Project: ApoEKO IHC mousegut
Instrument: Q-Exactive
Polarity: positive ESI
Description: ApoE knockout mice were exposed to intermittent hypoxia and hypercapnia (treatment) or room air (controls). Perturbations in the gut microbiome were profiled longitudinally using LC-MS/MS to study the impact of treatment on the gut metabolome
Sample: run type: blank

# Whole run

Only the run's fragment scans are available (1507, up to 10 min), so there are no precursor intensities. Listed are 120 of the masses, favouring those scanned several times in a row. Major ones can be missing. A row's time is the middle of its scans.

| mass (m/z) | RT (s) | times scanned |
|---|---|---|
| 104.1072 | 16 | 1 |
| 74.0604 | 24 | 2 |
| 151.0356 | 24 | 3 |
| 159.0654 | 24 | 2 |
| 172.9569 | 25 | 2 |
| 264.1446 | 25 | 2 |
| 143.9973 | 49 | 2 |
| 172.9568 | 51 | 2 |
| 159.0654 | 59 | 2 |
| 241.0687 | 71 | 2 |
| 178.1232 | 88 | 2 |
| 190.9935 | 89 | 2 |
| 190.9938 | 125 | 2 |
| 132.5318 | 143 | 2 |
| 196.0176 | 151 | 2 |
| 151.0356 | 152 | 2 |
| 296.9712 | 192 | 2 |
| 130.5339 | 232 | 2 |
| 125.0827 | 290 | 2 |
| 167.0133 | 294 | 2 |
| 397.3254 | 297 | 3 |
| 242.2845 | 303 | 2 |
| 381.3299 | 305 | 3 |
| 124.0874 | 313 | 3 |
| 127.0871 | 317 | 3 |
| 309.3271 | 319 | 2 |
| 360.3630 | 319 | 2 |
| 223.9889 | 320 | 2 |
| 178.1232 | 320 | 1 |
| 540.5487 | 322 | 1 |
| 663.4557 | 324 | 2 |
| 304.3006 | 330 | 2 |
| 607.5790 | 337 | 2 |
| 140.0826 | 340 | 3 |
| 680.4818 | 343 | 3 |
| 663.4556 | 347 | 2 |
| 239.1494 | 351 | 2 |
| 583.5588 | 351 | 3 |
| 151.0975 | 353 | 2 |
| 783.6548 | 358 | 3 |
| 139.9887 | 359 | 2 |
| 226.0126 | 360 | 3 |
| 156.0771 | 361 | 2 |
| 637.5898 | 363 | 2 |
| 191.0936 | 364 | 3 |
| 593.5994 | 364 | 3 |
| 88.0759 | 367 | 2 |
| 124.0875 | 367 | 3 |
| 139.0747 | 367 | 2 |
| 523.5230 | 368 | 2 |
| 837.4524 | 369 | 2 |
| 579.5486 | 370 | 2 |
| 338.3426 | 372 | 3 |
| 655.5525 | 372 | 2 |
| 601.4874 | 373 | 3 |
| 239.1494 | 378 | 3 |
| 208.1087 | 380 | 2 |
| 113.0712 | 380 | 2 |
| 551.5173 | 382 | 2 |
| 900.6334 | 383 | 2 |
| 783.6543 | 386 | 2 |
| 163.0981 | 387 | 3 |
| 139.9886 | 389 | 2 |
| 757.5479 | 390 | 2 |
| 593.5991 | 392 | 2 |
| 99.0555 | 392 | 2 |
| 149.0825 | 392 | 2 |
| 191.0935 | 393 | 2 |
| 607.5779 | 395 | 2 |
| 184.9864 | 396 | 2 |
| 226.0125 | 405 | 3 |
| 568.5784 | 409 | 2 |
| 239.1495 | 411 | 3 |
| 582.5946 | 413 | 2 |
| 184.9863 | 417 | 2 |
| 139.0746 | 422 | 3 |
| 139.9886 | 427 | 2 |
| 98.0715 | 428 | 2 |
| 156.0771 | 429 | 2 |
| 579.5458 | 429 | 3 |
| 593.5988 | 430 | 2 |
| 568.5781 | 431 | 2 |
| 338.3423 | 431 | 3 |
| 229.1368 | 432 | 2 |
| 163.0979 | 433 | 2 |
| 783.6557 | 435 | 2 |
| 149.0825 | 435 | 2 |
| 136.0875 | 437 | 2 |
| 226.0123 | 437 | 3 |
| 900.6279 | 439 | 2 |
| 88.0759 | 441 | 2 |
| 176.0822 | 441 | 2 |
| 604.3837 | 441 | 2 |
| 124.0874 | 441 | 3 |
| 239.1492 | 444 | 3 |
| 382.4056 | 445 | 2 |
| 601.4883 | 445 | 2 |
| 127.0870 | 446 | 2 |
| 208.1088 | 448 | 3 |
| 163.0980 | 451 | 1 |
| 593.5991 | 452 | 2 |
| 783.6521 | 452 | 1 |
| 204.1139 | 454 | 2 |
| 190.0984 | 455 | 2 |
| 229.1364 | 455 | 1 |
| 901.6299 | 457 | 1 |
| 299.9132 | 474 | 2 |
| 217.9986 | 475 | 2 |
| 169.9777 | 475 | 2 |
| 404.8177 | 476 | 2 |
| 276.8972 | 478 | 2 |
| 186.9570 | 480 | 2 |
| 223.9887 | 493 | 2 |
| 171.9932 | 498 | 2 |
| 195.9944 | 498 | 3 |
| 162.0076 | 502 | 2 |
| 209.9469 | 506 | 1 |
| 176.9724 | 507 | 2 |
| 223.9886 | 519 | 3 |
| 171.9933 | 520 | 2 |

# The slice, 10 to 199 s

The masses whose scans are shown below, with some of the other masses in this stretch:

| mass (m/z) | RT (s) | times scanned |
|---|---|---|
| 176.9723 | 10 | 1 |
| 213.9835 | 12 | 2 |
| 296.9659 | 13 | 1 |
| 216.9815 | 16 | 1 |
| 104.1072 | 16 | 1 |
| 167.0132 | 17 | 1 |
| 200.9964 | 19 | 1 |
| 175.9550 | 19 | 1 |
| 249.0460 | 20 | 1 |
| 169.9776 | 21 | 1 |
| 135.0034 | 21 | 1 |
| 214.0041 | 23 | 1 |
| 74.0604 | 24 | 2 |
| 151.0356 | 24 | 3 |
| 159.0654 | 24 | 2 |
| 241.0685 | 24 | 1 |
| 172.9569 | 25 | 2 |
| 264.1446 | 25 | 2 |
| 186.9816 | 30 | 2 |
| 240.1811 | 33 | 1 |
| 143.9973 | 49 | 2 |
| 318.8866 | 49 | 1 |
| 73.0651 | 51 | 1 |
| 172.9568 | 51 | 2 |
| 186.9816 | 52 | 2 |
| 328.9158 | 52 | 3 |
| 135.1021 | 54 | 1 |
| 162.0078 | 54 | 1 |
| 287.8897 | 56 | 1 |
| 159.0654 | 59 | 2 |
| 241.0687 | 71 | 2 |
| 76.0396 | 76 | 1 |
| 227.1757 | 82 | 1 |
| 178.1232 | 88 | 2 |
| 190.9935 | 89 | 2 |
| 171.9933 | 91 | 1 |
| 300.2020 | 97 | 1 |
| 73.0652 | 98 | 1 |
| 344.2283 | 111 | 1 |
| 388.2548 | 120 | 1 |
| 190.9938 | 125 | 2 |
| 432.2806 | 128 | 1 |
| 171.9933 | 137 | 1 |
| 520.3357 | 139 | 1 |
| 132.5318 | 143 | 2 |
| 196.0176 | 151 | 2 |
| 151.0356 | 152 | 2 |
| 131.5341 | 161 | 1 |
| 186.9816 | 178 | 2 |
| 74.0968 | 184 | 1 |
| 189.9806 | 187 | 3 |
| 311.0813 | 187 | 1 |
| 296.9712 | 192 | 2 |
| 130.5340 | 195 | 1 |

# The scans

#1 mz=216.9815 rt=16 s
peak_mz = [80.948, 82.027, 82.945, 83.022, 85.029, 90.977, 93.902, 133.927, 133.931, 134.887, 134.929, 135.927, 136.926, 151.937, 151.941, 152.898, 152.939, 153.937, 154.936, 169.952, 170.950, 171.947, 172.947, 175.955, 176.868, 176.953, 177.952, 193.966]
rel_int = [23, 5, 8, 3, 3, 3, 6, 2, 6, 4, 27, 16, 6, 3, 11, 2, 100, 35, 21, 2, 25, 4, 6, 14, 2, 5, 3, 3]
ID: Likely inorganic or metal-containing ion.

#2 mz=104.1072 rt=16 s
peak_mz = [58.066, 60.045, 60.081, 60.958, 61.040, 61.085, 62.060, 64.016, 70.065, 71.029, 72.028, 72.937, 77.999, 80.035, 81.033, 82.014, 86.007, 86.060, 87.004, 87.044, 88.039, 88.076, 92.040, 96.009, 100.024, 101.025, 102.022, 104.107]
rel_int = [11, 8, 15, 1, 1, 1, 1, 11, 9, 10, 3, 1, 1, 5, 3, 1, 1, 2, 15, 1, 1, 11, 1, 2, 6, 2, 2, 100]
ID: The ion is C5H14NO+.

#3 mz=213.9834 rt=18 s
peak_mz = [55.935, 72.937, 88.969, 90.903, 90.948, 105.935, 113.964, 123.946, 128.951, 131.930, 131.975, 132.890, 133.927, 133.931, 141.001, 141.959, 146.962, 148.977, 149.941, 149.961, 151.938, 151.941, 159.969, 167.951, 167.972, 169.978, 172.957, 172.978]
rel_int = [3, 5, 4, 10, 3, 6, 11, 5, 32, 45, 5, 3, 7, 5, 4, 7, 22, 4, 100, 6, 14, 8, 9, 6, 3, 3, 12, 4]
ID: Likely inorganic or metal-containing ion.

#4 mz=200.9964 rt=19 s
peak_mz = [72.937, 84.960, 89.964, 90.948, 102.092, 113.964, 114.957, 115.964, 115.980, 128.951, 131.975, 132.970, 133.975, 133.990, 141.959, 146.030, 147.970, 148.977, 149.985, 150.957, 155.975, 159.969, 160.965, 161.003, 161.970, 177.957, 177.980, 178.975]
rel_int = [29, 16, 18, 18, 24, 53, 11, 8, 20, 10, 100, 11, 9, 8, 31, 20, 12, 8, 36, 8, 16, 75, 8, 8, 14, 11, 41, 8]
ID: Likely inorganic or metal-containing ion.

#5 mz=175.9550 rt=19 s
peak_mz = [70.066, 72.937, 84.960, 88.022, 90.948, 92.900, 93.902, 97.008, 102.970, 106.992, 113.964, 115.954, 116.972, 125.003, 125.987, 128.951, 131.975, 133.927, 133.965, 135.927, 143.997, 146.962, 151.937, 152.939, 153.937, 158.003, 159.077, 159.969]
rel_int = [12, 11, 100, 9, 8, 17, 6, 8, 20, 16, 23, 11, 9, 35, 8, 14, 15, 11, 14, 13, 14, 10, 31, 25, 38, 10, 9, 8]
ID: Likely inorganic or metal-containing ion.

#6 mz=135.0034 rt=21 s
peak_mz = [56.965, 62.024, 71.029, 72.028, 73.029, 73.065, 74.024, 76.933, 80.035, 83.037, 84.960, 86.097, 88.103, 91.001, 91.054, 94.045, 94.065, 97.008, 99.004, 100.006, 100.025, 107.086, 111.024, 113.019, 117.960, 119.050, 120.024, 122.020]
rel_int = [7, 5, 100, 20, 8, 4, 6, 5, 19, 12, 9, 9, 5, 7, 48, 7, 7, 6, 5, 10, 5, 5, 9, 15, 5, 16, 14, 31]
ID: No annotation.

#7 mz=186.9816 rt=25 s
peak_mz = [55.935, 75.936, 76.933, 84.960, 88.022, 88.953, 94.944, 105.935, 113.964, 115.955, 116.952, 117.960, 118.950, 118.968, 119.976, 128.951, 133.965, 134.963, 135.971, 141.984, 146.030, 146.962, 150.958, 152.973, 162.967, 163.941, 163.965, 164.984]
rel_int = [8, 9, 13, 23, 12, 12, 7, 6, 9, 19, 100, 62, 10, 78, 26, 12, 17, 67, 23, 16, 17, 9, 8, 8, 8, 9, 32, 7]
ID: Likely inorganic or metal-containing ion.

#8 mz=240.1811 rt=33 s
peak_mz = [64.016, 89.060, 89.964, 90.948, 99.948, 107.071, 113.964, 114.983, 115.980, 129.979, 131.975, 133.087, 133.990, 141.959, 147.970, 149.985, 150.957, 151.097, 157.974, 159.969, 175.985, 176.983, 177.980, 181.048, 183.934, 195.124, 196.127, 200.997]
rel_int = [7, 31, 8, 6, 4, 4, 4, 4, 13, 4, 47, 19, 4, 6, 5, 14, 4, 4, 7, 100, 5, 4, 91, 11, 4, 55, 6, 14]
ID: Ion formula probably C10H26NO5+. The call may need more than this one scan. Much of the strong signal is not assigned to this ion.

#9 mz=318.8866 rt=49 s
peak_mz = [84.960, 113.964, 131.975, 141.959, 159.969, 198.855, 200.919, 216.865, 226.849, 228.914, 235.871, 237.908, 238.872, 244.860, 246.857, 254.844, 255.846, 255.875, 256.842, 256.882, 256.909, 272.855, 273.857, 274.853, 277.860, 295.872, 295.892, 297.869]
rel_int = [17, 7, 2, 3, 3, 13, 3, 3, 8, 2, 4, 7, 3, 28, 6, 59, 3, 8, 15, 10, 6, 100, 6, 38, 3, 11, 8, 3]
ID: Likely inorganic or metal-containing ion.

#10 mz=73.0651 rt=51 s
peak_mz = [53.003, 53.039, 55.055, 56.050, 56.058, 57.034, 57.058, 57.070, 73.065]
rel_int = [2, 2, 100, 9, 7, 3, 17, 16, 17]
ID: Ion formula probably C4H9O+. The call may need more than this one scan.
Structure candidates for C4H8O [M+H]+, most likely first: Butanone, CCC(C)=O, p=0.22 | 2-methylpropanal, CC(C)C=O, p=0.09 | Tetrahydrofuran, C1CCOC1, p=0.05 | 3-Buten-1-ol, C=CCCO, p=0.04 | none of these, p=0.60
Peak formulas, by exact mass: m/z 55.055 C4H7+ (H2O lost) | m/z 73.065 C4H9O+ precursor

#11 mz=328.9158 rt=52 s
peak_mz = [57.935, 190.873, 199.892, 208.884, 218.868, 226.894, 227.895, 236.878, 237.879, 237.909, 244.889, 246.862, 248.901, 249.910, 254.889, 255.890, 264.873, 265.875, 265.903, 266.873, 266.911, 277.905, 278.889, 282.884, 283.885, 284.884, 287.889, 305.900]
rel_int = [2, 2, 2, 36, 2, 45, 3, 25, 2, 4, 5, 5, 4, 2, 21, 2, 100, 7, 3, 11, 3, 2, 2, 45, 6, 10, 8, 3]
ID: Likely inorganic or metal-containing ion.

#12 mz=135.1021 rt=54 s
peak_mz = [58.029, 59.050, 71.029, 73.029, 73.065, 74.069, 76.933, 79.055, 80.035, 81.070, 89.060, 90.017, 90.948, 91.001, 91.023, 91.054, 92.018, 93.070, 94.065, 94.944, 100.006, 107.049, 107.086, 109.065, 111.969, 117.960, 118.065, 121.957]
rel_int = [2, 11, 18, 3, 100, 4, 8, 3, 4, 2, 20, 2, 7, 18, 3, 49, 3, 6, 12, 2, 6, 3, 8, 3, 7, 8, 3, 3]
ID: Ion formula probably C6H15O3+. The call may need more than this one scan.
Structure candidates for C6H14O3 [M+H]+, most likely first: 2-(2-Ethoxyethoxy)ethanol, CCOCCOCCO, p=0.25 | Diglyme, COCCOCCOC, p=0.04 | none of these, p=0.71
Peak formulas, by exact mass: m/z 59.050 C3H7O+ (C3H8O2 lost) | m/z 73.065 C4H9O+ (C2H6O2 lost) | m/z 89.060 C4H9O2+ (C2H6O lost)

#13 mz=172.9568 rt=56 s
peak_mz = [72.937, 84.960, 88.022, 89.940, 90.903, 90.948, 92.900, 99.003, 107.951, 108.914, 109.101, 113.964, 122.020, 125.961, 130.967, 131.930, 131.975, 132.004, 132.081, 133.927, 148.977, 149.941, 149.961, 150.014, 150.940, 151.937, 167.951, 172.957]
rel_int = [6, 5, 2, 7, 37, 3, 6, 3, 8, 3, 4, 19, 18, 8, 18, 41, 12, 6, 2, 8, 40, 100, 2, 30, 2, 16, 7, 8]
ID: Likely inorganic or metal-containing ion.

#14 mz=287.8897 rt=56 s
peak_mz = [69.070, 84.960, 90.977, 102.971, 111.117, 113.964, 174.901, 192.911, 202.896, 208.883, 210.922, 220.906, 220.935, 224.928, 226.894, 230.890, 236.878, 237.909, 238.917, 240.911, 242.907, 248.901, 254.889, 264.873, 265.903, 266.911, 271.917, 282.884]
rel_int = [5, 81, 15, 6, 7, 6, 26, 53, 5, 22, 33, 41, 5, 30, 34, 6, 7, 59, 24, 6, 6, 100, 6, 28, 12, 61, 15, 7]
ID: Likely inorganic or metal-containing ion.

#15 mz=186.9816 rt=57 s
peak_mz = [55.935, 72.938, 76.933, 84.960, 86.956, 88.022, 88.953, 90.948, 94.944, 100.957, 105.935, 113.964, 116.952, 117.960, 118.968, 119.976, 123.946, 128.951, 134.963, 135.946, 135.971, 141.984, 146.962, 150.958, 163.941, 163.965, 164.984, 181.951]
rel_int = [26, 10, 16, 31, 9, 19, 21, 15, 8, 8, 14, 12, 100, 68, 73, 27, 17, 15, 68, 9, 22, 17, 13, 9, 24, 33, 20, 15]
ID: Likely inorganic or metal-containing ion.

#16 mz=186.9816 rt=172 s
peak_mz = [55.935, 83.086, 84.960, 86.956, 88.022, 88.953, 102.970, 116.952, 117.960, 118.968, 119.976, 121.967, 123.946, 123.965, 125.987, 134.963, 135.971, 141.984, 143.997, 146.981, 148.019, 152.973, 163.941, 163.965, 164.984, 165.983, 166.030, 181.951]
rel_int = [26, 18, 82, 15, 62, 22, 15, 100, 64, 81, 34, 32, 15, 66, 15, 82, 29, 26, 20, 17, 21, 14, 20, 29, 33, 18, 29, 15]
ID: Likely inorganic or metal-containing ion.

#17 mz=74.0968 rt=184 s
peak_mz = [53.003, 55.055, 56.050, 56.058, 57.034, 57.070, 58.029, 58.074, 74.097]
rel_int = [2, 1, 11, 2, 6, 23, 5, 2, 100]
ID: The ion is C4H12N+. Likely class: Organonitrogen compounds.
Peak formulas, by exact mass: m/z 57.070 C4H9+ (NH3 lost) | m/z 74.097 C4H12N+ precursor

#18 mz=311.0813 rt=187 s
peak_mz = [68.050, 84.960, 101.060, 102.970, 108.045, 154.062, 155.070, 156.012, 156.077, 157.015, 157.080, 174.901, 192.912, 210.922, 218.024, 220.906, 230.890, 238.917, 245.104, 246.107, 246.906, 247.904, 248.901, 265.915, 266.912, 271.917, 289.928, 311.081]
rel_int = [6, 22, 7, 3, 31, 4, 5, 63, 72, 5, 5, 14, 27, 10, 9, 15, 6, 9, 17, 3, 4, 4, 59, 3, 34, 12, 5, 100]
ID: Tentatively Sulfadimethoxine, COc1cc(NS(=O)(=O)c2ccc(N)cc2)nc(OC)n1 (C12H14N4O4S, [M+H]+).

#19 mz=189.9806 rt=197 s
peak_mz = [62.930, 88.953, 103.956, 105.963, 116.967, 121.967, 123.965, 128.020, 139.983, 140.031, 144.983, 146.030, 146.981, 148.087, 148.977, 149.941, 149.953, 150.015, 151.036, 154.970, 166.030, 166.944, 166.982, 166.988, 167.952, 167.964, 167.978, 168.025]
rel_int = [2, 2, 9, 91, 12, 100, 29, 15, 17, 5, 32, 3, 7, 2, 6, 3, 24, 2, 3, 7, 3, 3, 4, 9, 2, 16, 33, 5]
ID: Likely inorganic or metal-containing ion.

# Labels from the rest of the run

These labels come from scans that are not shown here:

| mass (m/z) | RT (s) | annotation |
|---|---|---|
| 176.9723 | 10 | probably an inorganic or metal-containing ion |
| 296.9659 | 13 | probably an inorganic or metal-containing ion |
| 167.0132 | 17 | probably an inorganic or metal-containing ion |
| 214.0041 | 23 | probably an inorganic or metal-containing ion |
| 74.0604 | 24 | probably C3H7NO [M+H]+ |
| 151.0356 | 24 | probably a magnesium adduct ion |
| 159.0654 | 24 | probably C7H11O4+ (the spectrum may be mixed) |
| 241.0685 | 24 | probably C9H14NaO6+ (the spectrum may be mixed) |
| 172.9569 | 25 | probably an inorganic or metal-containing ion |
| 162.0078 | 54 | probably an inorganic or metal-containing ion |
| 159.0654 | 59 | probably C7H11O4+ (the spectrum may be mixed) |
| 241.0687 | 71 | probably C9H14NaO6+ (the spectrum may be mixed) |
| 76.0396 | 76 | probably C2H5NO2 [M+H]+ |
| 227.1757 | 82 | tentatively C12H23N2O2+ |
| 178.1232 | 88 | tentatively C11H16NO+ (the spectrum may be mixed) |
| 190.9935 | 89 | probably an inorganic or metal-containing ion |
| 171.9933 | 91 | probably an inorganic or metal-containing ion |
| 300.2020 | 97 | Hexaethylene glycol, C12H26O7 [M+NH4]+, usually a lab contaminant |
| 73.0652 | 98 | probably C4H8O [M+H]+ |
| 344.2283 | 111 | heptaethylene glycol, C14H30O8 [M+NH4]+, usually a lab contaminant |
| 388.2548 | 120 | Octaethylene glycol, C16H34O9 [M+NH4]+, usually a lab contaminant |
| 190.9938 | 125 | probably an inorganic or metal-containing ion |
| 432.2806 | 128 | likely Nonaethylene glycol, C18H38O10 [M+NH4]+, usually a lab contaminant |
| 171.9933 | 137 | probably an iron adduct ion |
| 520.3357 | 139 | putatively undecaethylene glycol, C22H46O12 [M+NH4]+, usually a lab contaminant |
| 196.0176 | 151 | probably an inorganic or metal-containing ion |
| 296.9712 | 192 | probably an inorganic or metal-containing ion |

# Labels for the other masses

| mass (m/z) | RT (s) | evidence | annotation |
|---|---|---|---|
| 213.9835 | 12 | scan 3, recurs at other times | probably an inorganic or metal-containing ion (perhaps background, or a peak's tail) |
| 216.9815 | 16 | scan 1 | probably an inorganic or metal-containing ion |
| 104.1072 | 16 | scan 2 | probably C5H14NO+ |
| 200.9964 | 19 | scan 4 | probably an inorganic or metal-containing ion |
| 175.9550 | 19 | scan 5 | probably an inorganic or metal-containing ion |
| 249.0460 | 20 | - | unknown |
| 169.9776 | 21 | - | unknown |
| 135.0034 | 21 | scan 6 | unknown |
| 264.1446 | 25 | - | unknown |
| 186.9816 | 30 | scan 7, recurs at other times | probably an inorganic or metal-containing ion (perhaps background, or a peak's tail) |
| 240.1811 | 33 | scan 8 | tentatively C10H26NO5+ (the spectrum may be mixed) |
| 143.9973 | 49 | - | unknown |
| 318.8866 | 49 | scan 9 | probably an inorganic or metal-containing ion |
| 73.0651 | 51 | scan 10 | tentatively C4H9O+ |
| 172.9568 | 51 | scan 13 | probably an inorganic or metal-containing ion |
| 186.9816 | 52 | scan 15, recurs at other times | probably an inorganic or metal-containing ion (perhaps background, or a peak's tail) |
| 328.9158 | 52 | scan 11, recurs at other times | probably an inorganic or metal-containing ion (perhaps background, or a peak's tail) |
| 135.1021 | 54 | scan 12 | tentatively C6H15O3+ |
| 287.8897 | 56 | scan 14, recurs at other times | probably an inorganic or metal-containing ion (perhaps background, or a peak's tail) |
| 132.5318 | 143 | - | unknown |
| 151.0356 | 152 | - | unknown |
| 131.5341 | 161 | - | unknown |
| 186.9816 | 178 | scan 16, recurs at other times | probably an inorganic or metal-containing ion (perhaps background, or a peak's tail) |
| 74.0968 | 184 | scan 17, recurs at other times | C4H12N+ (perhaps background, or a peak's tail) |
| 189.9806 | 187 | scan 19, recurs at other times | probably an inorganic or metal-containing ion (perhaps background, or a peak's tail) |
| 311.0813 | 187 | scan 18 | tentatively Sulfadimethoxine, C12H14N4O4S [M+H]+, often an added standard |
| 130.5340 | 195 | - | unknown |